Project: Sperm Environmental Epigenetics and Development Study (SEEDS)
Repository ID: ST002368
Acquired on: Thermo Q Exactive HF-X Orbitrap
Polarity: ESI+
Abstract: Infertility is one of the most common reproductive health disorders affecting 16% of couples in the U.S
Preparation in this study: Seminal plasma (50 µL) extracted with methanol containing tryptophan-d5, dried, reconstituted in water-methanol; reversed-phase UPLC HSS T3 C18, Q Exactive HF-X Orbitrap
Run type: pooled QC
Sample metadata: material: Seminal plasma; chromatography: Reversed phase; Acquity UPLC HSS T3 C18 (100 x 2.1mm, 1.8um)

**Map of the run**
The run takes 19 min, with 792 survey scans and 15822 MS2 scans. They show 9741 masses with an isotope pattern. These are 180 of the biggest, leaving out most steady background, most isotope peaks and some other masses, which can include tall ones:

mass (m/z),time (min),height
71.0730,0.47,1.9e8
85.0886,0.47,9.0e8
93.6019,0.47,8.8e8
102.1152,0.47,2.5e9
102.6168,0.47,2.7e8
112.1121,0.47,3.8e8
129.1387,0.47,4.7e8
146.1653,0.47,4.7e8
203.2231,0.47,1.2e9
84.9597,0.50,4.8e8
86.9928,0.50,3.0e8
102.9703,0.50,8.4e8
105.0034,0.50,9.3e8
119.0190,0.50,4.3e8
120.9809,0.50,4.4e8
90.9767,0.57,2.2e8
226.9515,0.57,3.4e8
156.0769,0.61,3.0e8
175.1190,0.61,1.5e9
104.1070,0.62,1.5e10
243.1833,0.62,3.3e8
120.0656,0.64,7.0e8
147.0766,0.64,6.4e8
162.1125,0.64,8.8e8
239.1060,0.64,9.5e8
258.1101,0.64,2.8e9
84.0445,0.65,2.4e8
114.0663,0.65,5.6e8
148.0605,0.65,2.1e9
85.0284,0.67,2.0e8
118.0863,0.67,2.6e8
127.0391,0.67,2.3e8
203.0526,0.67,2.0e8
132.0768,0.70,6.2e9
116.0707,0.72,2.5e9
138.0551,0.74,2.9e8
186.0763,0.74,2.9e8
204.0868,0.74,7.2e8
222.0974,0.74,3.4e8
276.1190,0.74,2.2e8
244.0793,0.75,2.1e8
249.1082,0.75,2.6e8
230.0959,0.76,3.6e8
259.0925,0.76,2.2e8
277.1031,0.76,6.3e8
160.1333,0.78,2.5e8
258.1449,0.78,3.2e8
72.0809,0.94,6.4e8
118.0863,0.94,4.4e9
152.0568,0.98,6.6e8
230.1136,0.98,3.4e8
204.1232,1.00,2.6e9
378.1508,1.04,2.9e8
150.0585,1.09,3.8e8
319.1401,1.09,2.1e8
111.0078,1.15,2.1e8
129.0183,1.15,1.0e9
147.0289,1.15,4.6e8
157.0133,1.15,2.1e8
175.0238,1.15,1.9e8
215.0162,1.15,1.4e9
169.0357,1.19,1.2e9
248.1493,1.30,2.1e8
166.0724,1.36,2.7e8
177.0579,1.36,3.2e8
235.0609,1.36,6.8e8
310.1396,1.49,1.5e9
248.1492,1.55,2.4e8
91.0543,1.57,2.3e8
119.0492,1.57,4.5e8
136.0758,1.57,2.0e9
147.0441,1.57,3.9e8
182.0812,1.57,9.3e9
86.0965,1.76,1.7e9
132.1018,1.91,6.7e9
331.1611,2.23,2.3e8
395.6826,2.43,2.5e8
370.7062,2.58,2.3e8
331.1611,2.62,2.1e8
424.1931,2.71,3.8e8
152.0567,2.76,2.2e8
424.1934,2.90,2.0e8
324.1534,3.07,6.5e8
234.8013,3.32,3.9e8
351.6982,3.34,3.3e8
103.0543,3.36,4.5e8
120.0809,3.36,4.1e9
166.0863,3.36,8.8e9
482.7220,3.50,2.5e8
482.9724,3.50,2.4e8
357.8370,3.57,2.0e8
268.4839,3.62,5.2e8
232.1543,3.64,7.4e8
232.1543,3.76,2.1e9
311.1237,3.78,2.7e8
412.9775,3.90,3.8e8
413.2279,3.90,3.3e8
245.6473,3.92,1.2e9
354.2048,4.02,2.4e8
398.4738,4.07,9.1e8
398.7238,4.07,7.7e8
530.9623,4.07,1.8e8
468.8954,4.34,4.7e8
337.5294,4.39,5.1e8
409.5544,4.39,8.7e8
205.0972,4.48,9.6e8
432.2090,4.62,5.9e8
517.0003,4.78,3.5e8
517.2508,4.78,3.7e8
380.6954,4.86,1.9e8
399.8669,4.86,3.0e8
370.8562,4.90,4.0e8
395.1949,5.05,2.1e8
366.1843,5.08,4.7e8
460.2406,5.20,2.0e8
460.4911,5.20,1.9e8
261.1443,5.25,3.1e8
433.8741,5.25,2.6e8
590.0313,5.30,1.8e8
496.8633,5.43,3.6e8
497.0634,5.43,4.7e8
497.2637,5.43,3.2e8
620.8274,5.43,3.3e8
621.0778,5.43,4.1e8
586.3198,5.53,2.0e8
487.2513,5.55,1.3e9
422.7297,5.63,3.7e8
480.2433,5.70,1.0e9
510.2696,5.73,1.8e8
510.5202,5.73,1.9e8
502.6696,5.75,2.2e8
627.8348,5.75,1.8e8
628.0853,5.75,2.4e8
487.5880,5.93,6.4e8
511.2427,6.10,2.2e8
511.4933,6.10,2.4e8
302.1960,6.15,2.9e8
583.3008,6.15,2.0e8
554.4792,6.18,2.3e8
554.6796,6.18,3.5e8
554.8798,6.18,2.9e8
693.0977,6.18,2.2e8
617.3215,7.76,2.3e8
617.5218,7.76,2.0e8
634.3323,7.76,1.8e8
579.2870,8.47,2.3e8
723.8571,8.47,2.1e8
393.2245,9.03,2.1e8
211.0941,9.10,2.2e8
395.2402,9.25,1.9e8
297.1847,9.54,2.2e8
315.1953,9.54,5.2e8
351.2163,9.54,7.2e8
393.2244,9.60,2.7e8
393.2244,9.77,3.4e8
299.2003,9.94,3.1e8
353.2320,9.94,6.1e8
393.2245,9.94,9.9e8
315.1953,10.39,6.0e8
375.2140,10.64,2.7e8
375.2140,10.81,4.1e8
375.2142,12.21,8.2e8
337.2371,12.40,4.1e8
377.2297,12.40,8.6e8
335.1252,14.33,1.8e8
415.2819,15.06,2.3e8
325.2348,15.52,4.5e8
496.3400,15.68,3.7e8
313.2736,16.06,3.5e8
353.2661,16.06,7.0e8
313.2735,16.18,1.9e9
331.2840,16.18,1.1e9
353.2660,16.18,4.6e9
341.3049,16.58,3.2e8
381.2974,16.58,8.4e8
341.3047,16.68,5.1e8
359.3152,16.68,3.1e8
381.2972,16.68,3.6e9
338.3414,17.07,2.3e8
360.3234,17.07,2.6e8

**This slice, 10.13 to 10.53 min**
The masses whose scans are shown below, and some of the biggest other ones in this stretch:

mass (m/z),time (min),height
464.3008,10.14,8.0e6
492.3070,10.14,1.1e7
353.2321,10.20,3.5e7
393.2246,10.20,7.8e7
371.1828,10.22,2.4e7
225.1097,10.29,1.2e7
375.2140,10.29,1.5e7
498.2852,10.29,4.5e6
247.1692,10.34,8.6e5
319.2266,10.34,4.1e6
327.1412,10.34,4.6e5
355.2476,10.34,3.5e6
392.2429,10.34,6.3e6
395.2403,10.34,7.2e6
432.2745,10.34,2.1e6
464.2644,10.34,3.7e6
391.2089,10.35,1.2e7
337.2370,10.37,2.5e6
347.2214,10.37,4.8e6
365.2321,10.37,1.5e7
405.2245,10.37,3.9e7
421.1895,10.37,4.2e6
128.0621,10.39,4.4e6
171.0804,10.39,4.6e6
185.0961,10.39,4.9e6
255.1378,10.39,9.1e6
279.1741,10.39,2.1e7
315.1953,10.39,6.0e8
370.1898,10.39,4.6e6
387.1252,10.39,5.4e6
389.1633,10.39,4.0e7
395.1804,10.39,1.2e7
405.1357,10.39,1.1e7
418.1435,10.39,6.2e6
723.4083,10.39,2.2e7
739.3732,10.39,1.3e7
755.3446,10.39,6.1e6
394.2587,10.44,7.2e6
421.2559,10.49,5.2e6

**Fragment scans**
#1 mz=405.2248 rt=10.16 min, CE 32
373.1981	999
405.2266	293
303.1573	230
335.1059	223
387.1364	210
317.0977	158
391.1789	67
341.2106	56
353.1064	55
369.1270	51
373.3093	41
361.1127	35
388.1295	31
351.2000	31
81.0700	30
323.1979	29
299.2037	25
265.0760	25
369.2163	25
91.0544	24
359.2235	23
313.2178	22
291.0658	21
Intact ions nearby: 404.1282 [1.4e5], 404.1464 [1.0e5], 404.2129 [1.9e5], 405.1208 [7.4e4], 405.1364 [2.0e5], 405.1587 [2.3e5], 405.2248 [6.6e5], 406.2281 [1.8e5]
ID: Fragments: 373.1981 C20H30NaO5+, 303.1573 C16H24NaO4+. Tentative composition C21H34NaO6+.

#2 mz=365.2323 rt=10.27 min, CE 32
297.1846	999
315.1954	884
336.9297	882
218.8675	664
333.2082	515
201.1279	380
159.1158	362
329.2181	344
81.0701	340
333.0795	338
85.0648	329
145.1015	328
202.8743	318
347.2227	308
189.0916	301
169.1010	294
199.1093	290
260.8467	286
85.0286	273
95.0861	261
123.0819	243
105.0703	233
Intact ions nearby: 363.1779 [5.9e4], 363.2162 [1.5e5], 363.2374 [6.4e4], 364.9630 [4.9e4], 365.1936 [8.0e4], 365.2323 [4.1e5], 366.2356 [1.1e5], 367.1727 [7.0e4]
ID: Fragment formulas: 315.1954 C20H27O3+, 297.1846 C20H25O2+. Ion formula C21H33O5+; adduct and structure open.
Ranked candidates for C21H32O5 [M+H]+: COC12CC3C(CC(O)C4C(C)(CO)CCCC34C)C(C)C1=CC(=O)O2 (0.08); COC(=O)CC1C(=O)CCC2(C)C1CCC13CC(CCC12)C(O)(CO)C3 (0.08); Brabetaicicene X, COCC1(O)CCC2C1=CC1(C)C(=O)CC3(C(C)C)OC13CC(O)C2C (0.04); not listed (0.80)

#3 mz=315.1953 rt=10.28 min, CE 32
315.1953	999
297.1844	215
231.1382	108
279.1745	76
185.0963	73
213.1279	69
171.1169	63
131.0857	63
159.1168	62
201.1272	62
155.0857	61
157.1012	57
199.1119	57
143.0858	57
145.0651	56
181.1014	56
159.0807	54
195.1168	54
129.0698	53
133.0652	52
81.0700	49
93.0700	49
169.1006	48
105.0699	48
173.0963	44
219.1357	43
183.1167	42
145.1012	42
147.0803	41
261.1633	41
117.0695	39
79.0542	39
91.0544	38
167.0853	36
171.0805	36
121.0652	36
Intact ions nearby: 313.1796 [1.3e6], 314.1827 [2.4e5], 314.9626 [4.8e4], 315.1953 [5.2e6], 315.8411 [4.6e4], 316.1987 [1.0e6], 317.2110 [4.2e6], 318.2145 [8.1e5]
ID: Fragment formulas: 297.1844 C20H25O2+, 231.1382 C15H19O2+. Ion formula C20H27O3+; adduct and structure open.

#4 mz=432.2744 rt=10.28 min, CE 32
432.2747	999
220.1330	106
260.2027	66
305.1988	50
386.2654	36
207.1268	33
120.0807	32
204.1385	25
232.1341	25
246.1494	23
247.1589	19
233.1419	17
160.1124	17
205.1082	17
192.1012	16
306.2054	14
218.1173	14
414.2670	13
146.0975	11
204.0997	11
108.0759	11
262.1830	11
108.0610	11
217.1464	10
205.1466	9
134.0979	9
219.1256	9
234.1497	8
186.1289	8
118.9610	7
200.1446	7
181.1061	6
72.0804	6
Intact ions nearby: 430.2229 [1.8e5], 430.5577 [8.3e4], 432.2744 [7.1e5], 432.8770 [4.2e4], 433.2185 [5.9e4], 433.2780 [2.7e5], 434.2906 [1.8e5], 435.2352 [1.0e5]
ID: Tentative composition C25H38NO5+.

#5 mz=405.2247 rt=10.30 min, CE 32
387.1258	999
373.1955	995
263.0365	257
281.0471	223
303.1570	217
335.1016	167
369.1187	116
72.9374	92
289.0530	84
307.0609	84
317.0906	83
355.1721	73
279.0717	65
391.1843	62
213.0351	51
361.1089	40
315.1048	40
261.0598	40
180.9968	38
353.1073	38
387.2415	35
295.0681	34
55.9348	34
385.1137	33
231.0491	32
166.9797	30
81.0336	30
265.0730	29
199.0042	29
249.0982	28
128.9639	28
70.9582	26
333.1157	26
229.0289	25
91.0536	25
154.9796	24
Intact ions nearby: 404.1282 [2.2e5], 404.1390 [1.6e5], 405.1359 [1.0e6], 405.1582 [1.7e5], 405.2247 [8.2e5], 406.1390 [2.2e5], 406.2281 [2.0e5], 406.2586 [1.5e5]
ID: Ion formula C21H34NaO6+; adduct and structure open. A better scan would help confirm this. The spectrum may be mixed.

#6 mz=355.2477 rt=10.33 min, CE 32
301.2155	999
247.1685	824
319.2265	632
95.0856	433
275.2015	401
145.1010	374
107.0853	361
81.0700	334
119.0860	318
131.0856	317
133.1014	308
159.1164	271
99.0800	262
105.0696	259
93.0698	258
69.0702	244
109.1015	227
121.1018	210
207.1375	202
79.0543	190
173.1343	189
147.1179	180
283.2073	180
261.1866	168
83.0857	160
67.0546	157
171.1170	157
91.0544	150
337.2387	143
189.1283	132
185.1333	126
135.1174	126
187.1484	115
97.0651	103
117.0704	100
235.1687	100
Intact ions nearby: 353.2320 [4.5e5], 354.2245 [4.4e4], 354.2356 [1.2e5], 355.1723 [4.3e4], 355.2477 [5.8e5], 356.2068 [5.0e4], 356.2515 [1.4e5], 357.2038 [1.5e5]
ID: Ion formula C20H35O5+; adduct and structure open.
Ranked candidates for C20H34O5 [M+H]+: CC1CCC2(CO)C(C(=O)O)=CCCC2C1(C)CCC(CO)CCO (0.06); dinoprost, CCCCCC(O)C=CC1C(O)CC(O)C1CC=CCCCC(=O)O (0.05); not listed (0.89)

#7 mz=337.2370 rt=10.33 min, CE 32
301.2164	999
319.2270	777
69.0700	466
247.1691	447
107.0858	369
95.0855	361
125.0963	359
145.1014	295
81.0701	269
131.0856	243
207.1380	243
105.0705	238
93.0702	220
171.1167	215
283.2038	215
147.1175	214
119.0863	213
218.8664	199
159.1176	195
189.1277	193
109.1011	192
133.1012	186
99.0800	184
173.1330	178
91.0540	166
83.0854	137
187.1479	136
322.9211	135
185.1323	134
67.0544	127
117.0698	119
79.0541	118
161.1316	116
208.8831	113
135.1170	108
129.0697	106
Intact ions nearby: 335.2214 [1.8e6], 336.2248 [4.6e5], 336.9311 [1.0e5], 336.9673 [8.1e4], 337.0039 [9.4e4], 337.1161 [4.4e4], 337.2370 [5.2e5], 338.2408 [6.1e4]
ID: Assigned product ions: 319.2270 C20H31O3+, 301.2164 C20H29O2+. Ion formula C20H33O4+; adduct and structure open.

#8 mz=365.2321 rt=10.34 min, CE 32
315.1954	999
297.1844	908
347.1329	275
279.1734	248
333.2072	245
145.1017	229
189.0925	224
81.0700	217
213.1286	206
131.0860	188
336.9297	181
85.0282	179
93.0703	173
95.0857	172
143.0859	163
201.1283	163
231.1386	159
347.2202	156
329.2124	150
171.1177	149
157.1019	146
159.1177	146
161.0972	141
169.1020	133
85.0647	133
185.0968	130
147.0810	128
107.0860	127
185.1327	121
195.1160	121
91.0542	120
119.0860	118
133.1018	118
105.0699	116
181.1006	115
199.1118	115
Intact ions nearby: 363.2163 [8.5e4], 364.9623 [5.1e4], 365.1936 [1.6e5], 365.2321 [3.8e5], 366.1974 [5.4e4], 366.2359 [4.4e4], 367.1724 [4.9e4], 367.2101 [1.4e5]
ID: Fragments: 333.2072 C20H29O4+, 315.1954 C20H27O3+, 297.1844 C20H25O2+. Ion formula C21H33O5+; adduct and structure open.

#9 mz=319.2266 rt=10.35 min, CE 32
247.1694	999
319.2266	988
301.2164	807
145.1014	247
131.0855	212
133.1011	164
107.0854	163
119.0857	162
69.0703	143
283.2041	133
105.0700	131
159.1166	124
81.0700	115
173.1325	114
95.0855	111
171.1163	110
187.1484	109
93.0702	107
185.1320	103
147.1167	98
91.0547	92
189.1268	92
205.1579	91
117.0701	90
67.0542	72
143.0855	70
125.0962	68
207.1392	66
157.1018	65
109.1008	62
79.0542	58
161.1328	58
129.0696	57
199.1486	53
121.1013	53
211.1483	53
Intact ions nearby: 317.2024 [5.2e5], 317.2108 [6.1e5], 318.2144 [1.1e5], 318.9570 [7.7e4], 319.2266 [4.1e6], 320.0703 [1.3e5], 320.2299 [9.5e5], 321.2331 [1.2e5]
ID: Assigned product ions: 301.2164 C20H29O2+, 247.1694 C16H23O2+. Ion formula C20H31O3+; adduct and structure open.

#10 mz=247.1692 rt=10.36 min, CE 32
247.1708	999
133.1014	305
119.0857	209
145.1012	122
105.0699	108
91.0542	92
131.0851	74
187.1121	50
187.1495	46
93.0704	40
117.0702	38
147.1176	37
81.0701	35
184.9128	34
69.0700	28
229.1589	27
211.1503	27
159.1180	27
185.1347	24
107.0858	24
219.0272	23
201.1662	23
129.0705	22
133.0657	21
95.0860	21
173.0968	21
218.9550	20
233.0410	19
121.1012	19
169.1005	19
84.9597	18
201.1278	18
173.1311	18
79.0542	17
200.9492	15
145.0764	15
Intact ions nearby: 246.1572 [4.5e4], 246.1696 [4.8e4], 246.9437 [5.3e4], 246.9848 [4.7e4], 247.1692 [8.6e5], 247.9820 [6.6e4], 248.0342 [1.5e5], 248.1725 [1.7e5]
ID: Fragments: 145.1012 C11H13+, 133.1014 C10H13+, 119.0857 C9H11+. Ion formula C16H23O2+; adduct and structure open.

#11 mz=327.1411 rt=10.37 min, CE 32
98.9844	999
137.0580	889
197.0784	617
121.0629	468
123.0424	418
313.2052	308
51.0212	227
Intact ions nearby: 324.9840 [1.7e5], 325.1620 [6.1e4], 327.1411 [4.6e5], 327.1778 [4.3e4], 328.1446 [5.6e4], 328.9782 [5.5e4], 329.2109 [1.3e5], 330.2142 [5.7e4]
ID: Tentative composition C14H24NaO7+. This spectrum alone may not be enough to confirm it.

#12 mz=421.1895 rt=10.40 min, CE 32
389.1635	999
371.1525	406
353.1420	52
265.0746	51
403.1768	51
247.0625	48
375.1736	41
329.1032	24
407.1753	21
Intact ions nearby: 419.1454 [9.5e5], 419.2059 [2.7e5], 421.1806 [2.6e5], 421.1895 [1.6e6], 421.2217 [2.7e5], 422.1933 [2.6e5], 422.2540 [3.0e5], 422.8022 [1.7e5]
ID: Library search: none. Ranked ion formulas (unconfirmed): C21H30N2O5P+ 0.35. Neutral losses: CH4O to 389.1635.

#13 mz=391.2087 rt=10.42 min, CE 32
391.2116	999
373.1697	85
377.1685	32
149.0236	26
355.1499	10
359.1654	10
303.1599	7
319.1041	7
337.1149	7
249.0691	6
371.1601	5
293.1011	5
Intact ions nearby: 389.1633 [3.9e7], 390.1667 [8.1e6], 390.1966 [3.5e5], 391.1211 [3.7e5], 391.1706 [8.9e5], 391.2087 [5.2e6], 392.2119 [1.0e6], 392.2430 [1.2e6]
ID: Tentative composition C20H32NaO6+. A better scan would help confirm this.

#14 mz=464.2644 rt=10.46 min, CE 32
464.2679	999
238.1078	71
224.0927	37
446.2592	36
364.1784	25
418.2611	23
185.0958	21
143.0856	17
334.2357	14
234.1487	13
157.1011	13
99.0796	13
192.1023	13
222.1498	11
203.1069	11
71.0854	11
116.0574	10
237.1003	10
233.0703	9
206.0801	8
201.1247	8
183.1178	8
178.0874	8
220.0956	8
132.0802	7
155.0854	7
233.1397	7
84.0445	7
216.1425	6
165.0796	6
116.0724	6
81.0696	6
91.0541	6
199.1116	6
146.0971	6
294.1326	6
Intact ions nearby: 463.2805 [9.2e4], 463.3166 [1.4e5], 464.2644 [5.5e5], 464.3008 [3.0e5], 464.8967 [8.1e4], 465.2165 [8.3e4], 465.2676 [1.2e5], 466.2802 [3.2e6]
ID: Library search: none. Formula: undetermined. Fragments with one fitting formula: 157.1011 C12H13+, 155.0854 C12H11+, 143.0856 C11H11+, 84.0445 C4H6NO+, 71.0854 C5H11+.

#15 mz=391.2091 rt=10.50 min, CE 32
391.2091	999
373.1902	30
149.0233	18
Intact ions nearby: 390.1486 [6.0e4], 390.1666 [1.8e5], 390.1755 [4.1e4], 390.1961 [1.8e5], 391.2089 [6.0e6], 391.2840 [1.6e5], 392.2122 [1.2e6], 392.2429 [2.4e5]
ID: Tentative composition C20H32NaO6+. A better scan would help confirm this.

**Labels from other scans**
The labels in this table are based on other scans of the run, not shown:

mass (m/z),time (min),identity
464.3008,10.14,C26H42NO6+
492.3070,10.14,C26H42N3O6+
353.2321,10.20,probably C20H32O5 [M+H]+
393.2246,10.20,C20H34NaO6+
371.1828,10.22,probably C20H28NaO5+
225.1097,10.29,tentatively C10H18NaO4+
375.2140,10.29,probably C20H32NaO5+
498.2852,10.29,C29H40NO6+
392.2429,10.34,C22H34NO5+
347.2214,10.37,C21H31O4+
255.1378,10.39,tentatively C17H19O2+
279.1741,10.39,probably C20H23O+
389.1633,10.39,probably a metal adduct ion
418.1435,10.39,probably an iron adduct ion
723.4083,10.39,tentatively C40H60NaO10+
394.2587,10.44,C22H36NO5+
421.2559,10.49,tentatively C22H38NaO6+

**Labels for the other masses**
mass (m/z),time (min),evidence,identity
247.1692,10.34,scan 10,C16H23O2+
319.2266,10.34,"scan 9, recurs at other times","C20H31O3+ (perhaps background, or a peak's tail)"
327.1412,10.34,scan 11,tentatively C14H24NaO7+
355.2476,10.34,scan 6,C20H35O5+
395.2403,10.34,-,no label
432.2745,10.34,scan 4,tentatively C25H38NO5+
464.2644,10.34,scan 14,no label
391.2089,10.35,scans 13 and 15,tentatively C20H32NaO6+
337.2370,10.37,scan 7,C20H33O4+
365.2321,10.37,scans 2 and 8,C21H33O5+
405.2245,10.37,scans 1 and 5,tentatively C21H34NaO6+
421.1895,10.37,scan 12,no label
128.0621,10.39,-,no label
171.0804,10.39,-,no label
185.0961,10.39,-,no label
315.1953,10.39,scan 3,C20H27O3+
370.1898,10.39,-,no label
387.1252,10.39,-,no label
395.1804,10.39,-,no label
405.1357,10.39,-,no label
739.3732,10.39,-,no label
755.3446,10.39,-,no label